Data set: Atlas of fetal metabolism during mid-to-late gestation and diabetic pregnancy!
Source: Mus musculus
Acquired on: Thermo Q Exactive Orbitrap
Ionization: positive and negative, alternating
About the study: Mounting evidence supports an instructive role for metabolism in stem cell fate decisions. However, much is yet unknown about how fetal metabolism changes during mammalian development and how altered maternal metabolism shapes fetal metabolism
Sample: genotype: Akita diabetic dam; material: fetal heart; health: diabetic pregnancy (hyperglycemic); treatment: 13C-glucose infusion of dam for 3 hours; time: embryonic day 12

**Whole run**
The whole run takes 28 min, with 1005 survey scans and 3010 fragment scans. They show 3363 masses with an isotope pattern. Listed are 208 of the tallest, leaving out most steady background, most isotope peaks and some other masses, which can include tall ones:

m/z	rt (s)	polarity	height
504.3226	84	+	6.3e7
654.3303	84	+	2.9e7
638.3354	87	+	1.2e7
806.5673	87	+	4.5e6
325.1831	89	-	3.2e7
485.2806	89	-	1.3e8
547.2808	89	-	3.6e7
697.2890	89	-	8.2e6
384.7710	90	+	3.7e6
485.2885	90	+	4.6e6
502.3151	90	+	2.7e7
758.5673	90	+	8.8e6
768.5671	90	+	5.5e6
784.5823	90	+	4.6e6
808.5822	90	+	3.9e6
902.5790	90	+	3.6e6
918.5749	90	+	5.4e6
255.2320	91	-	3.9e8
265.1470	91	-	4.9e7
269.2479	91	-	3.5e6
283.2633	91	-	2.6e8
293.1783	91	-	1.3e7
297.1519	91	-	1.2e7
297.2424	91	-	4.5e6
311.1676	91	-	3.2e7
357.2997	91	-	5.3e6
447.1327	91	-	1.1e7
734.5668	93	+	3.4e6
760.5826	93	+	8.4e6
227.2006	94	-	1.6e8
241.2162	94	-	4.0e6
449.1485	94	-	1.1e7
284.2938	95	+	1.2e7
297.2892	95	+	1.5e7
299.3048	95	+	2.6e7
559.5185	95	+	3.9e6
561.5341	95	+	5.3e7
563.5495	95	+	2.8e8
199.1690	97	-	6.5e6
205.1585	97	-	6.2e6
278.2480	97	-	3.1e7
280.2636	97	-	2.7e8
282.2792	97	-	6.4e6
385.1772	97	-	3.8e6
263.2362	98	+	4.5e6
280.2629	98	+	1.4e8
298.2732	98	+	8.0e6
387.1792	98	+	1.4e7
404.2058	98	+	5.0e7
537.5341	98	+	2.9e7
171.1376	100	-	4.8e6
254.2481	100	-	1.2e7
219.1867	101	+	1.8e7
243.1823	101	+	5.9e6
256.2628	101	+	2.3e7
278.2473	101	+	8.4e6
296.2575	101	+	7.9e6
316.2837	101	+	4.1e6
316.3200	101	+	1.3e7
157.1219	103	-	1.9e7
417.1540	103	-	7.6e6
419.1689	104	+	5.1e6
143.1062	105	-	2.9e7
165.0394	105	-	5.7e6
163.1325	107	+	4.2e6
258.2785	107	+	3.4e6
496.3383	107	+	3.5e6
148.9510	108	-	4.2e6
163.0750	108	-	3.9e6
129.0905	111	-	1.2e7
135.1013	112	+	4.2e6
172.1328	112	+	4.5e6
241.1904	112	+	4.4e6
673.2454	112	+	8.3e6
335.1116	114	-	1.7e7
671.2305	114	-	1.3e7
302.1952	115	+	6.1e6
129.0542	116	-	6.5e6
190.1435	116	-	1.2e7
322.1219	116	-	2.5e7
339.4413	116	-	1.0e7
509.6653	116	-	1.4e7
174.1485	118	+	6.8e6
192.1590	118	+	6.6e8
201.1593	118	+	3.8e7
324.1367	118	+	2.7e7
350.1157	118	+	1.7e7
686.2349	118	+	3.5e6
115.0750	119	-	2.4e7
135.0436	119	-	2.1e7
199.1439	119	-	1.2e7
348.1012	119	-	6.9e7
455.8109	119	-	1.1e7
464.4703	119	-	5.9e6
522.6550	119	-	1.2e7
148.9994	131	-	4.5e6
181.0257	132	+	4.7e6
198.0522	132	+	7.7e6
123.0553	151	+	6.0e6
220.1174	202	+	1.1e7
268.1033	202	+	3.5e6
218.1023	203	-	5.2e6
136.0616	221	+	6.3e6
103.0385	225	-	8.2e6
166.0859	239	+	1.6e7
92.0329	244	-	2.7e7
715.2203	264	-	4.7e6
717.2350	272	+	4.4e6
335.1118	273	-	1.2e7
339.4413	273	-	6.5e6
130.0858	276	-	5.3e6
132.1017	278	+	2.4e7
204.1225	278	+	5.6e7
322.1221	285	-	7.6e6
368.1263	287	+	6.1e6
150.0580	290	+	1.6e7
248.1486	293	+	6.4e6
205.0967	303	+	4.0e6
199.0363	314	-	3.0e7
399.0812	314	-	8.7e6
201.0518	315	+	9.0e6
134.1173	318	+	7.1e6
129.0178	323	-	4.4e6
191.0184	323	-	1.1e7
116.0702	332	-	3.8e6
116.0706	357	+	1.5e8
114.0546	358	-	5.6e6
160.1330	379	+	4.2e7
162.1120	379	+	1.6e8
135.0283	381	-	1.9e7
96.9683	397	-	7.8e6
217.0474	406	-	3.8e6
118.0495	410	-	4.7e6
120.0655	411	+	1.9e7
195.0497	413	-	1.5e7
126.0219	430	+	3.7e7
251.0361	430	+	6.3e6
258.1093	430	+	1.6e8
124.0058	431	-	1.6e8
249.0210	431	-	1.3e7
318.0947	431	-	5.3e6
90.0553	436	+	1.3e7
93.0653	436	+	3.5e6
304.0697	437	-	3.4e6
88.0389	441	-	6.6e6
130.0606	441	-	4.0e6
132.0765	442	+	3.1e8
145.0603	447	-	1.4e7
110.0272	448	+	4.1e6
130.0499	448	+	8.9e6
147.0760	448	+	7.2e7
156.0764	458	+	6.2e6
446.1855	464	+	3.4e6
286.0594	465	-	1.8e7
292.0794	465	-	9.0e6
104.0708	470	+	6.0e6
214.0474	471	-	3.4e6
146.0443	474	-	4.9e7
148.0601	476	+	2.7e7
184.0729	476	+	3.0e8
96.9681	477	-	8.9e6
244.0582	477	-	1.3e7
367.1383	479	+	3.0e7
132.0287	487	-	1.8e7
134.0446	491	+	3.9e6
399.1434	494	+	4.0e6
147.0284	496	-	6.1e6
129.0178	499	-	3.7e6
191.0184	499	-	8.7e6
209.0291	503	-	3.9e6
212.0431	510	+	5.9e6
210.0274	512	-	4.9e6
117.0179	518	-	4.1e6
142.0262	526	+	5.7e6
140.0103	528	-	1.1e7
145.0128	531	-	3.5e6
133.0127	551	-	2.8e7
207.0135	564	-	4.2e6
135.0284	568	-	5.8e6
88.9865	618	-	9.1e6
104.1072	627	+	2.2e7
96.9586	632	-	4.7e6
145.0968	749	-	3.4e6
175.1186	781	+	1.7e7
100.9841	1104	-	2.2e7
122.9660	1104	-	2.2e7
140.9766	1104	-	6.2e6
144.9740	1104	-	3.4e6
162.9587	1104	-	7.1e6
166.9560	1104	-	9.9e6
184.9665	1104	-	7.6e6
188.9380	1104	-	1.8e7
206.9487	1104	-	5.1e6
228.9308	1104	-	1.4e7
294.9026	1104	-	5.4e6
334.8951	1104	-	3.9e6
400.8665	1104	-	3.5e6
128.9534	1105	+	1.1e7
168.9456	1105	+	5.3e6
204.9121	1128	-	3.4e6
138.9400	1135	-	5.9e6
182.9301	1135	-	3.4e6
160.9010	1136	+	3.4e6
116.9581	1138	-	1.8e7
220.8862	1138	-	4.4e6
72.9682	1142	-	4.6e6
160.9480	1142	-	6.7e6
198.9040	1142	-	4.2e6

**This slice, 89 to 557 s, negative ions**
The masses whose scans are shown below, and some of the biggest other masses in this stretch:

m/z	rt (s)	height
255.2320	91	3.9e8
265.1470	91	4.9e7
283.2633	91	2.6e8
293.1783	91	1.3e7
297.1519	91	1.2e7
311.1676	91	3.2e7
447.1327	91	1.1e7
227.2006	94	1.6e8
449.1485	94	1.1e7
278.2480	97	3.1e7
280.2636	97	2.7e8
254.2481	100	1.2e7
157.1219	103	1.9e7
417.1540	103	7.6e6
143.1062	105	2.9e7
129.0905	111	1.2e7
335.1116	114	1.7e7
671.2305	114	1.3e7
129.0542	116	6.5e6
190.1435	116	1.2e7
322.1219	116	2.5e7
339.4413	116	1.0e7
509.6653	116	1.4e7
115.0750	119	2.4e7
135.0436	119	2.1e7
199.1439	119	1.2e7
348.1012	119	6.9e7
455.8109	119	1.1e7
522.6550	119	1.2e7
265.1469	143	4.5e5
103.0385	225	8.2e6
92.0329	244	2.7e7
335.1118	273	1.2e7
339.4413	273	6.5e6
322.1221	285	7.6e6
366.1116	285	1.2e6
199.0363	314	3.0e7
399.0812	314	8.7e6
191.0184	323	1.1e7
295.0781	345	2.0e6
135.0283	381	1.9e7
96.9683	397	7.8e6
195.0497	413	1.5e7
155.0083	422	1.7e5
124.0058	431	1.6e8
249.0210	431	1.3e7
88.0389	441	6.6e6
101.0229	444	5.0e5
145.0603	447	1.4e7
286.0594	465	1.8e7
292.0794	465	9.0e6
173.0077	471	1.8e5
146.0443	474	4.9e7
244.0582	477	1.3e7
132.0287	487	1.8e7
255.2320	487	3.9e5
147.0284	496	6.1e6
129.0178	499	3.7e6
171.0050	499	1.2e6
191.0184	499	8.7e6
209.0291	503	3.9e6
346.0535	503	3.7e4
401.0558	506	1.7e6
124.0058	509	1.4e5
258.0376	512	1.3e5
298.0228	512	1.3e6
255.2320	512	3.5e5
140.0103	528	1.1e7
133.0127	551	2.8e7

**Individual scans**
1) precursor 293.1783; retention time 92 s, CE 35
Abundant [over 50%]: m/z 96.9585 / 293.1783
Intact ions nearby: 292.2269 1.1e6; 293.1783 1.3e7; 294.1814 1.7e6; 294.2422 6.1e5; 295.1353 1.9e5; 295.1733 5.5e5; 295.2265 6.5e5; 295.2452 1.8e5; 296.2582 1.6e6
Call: The ion is C14H29O4S-. A better scan would help confirm this.

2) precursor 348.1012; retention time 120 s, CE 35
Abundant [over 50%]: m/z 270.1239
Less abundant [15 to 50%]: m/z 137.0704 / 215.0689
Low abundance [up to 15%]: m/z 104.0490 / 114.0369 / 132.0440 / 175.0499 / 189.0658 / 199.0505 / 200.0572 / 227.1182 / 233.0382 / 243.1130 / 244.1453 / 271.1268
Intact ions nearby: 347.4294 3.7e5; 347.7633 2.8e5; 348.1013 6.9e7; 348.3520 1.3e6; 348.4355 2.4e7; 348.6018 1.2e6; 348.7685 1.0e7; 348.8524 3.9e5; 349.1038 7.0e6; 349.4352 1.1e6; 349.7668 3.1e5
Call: Reads as multiply charged ion. This ion alone may not settle the call. Estimated probability 0.90.

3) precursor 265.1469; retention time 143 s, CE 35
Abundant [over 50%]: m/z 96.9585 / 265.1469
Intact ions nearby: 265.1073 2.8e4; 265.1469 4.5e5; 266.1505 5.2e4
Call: Tentative composition C12H25O4S-. This spectrum alone may not be enough to confirm it.

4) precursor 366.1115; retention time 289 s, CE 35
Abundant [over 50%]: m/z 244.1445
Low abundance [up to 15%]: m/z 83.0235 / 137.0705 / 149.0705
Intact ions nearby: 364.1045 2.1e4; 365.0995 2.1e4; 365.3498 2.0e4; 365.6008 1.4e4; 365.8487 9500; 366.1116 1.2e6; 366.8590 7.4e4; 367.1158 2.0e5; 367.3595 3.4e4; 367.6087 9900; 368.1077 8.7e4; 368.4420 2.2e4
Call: Likely formula C16H21N3O5S ([M-H]-, ion C16H20N3O5S-).

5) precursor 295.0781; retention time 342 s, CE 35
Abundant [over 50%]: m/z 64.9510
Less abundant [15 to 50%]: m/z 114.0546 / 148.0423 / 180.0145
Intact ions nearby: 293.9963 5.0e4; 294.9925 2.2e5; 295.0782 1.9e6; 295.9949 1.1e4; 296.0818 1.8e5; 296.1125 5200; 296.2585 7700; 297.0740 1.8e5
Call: The ion is C10H19N2O4S2-. Much of the strong signal is not assigned to this ion.

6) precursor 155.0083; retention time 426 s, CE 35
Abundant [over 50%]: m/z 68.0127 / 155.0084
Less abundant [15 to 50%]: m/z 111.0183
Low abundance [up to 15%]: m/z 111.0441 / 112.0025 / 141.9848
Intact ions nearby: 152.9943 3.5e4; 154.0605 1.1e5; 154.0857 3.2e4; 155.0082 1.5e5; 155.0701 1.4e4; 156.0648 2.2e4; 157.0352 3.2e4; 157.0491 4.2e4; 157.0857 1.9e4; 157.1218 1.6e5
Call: Neutral losses: HNCO to 112.0025, CO2 to 111.0183. No confident formula. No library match.

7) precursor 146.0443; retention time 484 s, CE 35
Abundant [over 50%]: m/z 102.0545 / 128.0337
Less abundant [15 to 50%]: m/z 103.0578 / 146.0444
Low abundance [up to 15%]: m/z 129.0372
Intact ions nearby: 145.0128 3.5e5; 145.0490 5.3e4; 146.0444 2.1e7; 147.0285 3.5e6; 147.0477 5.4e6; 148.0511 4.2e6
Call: Neutral losses: H2O to 128.0337, CO2 to 102.0545. No confident formula. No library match.

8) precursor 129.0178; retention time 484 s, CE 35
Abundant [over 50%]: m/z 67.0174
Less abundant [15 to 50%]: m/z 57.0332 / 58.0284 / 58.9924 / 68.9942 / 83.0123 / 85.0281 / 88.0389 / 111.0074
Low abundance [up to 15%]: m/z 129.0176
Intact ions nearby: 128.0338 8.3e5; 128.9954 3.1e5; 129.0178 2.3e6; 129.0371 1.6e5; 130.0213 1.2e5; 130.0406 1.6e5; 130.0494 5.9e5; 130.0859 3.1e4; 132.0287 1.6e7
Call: Neutral losses: H2O to 111.0074, CO2 to 85.0281, CH2O2 to 83.0123. No confident formula. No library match.

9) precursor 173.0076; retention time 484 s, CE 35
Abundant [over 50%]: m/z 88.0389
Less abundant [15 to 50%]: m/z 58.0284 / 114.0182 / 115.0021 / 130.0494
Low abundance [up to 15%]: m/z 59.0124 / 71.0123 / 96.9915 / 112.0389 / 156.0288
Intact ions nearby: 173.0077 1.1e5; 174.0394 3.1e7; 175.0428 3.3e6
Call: Tentative composition C6H5O6-. A better scan would help confirm this. Much of the strong signal is not assigned to this ion.

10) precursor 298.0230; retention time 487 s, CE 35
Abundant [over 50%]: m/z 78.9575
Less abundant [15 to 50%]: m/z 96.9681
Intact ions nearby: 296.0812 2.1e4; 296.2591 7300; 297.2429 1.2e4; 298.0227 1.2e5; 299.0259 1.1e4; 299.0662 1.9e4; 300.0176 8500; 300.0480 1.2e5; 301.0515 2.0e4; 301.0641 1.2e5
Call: Reads as inorganic or metal-containing ion. A better scan would help confirm this. Estimated probability 0.78.

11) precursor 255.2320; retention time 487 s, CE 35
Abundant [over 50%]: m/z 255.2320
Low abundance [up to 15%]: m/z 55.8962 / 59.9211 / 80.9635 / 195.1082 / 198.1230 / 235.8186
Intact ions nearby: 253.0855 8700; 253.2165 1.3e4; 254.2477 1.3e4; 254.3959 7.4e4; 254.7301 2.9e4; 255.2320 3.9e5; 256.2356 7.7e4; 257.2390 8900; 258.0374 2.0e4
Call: Tentative composition C16H31O2-.

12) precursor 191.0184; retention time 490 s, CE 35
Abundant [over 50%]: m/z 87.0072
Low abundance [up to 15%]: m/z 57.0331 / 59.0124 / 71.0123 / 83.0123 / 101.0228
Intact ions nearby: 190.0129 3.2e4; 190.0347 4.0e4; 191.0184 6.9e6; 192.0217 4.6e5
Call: Likely formula C6H8O7 ([M-H]-, ion C6H7O7-). Much of the strong signal is not assigned to this ion.

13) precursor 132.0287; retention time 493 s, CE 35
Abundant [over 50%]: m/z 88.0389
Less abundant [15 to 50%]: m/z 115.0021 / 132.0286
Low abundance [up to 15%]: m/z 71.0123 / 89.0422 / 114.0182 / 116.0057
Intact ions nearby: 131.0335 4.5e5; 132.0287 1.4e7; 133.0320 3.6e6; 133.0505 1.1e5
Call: Neutral losses: NH3 to 115.0021, CO2 to 88.0389. No confident formula. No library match.

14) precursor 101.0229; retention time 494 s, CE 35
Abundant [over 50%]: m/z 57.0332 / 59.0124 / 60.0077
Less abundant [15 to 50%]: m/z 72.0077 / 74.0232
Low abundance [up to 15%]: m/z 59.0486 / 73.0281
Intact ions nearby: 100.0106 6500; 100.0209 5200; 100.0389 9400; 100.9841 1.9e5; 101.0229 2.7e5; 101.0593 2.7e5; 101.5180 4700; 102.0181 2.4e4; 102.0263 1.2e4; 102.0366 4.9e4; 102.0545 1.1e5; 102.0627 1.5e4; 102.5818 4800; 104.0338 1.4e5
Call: Neutral losses: C2H2O to 59.0124, CO2 to 57.0332. No confident formula. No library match. The spectrum may be mixed.

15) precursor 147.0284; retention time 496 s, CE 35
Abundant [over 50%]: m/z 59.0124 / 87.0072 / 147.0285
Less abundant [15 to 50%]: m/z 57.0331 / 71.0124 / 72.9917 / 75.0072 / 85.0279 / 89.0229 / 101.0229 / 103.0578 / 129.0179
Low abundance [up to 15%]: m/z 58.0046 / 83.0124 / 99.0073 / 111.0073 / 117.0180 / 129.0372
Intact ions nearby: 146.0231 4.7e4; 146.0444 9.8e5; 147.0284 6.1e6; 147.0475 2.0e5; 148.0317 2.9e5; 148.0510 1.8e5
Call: Neutral losses: H2O to 129.0179, CH2O2 to 101.0229, C2H4O2 to 87.0072, CH2O2 + H2O to 83.0124. No confident formula. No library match.

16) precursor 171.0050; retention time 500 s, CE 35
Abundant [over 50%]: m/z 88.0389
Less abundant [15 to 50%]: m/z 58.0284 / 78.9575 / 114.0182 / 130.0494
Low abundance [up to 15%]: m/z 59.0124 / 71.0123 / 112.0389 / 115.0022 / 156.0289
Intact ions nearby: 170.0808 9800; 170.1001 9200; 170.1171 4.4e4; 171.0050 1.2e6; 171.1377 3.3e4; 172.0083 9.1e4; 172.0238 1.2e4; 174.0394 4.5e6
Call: The ion is C3H8O6P-. A better scan would help confirm this.

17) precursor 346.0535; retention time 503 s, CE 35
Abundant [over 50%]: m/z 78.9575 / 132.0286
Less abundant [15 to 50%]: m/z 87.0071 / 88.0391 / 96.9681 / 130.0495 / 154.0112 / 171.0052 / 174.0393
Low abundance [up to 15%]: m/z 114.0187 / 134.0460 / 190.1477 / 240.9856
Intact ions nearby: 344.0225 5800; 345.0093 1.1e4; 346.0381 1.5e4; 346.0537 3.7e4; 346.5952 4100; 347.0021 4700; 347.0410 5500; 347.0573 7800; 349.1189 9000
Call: The ion is C10H13N5O7P-. A better scan would help confirm this.

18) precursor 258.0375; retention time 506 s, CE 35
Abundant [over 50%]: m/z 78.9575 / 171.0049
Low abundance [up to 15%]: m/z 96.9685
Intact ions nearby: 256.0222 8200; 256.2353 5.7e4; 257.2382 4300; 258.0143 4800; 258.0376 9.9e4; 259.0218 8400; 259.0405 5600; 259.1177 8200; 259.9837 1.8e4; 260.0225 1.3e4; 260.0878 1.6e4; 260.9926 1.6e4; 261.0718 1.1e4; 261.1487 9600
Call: Tentative composition C6H13NO8P-. A better scan would help confirm this.

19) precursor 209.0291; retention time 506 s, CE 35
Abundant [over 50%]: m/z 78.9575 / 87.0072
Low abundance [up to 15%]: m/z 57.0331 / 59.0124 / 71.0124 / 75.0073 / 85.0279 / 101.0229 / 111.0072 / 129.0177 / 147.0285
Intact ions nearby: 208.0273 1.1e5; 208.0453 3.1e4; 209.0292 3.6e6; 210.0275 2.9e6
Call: The ion is C6H9O8-. This ion alone may not settle the call. Much of the strong signal is not assigned to this ion.

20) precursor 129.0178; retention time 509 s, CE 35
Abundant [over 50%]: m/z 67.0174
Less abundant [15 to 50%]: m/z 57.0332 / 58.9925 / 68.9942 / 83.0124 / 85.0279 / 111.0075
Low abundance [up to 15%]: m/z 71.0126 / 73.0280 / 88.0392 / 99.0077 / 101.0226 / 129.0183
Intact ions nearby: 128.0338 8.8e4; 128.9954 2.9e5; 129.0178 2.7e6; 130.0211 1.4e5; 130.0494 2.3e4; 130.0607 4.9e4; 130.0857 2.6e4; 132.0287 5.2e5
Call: Neutral losses: H2O to 111.0075, CO2 to 85.0279, CH2O2 to 83.0124. No confident formula. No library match.

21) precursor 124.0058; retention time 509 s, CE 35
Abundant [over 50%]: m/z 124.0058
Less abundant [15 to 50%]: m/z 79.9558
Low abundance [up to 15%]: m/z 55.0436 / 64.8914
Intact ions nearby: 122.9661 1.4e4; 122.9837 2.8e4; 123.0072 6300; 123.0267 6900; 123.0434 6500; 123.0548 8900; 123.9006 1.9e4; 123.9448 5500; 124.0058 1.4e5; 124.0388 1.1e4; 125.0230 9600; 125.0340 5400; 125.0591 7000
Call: Reads as inorganic or metal-containing ion. A better scan would help confirm this. Estimated probability 0.78.

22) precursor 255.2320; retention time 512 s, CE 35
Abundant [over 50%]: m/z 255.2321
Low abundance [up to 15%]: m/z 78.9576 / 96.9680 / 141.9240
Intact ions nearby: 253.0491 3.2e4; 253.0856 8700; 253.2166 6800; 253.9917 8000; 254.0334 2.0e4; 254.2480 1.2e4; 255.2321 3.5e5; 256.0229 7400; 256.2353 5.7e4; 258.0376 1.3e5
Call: Tentative composition C16H31O2-.

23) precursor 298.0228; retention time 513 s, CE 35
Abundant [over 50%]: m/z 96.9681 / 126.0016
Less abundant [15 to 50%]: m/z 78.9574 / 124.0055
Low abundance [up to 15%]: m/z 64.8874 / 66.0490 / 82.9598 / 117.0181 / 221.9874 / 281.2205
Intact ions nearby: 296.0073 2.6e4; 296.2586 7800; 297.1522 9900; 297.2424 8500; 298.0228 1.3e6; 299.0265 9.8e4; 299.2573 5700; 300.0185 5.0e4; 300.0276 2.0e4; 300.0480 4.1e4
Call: Reads as inorganic or metal-containing ion. A better scan would help confirm this. Estimated probability 0.78.

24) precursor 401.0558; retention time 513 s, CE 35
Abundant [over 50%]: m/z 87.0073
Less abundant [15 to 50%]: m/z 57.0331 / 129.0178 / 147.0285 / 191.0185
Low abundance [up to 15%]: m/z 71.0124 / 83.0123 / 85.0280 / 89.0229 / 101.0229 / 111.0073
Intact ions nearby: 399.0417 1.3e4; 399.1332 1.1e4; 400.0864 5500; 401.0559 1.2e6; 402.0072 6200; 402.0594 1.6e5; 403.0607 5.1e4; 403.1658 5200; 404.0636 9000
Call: Tentative composition C12H17O15-. This ion alone may not settle the call.

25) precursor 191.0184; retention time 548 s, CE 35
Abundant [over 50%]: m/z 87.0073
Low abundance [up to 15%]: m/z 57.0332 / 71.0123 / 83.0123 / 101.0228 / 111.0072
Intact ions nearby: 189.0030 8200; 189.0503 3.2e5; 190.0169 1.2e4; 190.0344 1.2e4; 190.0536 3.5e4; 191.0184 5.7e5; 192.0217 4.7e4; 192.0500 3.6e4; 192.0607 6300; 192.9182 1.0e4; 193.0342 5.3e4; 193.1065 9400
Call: The ion is C6H7O7-.

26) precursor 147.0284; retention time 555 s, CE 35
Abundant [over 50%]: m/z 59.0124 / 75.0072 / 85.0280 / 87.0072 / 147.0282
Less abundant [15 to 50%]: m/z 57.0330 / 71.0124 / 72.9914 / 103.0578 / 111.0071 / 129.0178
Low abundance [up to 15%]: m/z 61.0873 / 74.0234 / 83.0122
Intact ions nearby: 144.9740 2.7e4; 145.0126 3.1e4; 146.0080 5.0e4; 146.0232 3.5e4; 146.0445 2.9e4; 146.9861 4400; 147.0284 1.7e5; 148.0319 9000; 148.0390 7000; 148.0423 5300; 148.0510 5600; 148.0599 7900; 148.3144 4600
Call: Neutral losses: H2O to 129.0178, 2 H2O to 111.0071, C2H4O2 to 87.0072, CH2O2 + H2O to 83.0122. No confident formula. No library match.

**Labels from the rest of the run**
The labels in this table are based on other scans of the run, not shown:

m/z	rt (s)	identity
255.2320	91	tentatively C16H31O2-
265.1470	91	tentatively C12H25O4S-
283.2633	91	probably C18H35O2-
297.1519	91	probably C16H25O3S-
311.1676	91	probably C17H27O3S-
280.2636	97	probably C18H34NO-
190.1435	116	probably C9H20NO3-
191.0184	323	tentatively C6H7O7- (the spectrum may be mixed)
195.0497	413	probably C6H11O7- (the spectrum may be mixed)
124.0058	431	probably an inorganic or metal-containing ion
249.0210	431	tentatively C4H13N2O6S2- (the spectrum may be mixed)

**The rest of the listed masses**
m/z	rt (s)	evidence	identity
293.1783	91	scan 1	probably C14H29O4S-
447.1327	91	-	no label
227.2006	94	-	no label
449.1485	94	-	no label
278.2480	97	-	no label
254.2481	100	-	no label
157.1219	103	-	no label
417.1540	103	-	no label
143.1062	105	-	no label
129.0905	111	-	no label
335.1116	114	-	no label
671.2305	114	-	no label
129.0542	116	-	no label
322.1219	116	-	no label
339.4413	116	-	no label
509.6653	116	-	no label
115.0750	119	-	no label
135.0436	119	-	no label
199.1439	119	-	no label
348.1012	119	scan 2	probably a multiply charged ion
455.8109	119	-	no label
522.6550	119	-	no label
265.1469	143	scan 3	tentatively C12H25O4S-
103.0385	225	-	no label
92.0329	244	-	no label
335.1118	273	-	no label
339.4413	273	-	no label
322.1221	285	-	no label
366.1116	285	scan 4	probably C16H21N3O5S [M-H]-
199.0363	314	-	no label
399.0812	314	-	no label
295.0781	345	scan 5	probably C10H19N2O4S2- (the spectrum may be mixed)
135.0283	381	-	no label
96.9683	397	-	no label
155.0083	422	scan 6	no label
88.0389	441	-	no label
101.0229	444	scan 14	no label
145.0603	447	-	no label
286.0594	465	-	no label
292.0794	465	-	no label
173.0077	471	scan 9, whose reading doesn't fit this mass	no label
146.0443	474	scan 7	no label
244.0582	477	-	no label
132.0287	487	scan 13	no label
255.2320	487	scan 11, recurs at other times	tentatively C16H31O2- (perhaps background, or a peak's tail)
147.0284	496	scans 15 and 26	no label
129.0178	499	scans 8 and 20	no label
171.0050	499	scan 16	probably C3H8O6P-
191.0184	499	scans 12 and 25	probably C6H8O7 [M-H]- (the spectrum may be mixed)
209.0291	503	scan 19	probably C6H9O8- (the spectrum may be mixed)
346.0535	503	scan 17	probably C10H13N5O7P-
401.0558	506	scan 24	tentatively C12H17O15-
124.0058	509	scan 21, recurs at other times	probably an inorganic or metal-containing ion (perhaps background, or a peak's tail)
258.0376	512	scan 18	tentatively C6H13NO8P-
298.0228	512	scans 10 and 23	probably an inorganic or metal-containing ion
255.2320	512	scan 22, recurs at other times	tentatively C16H31O2- (perhaps background, or a peak's tail)
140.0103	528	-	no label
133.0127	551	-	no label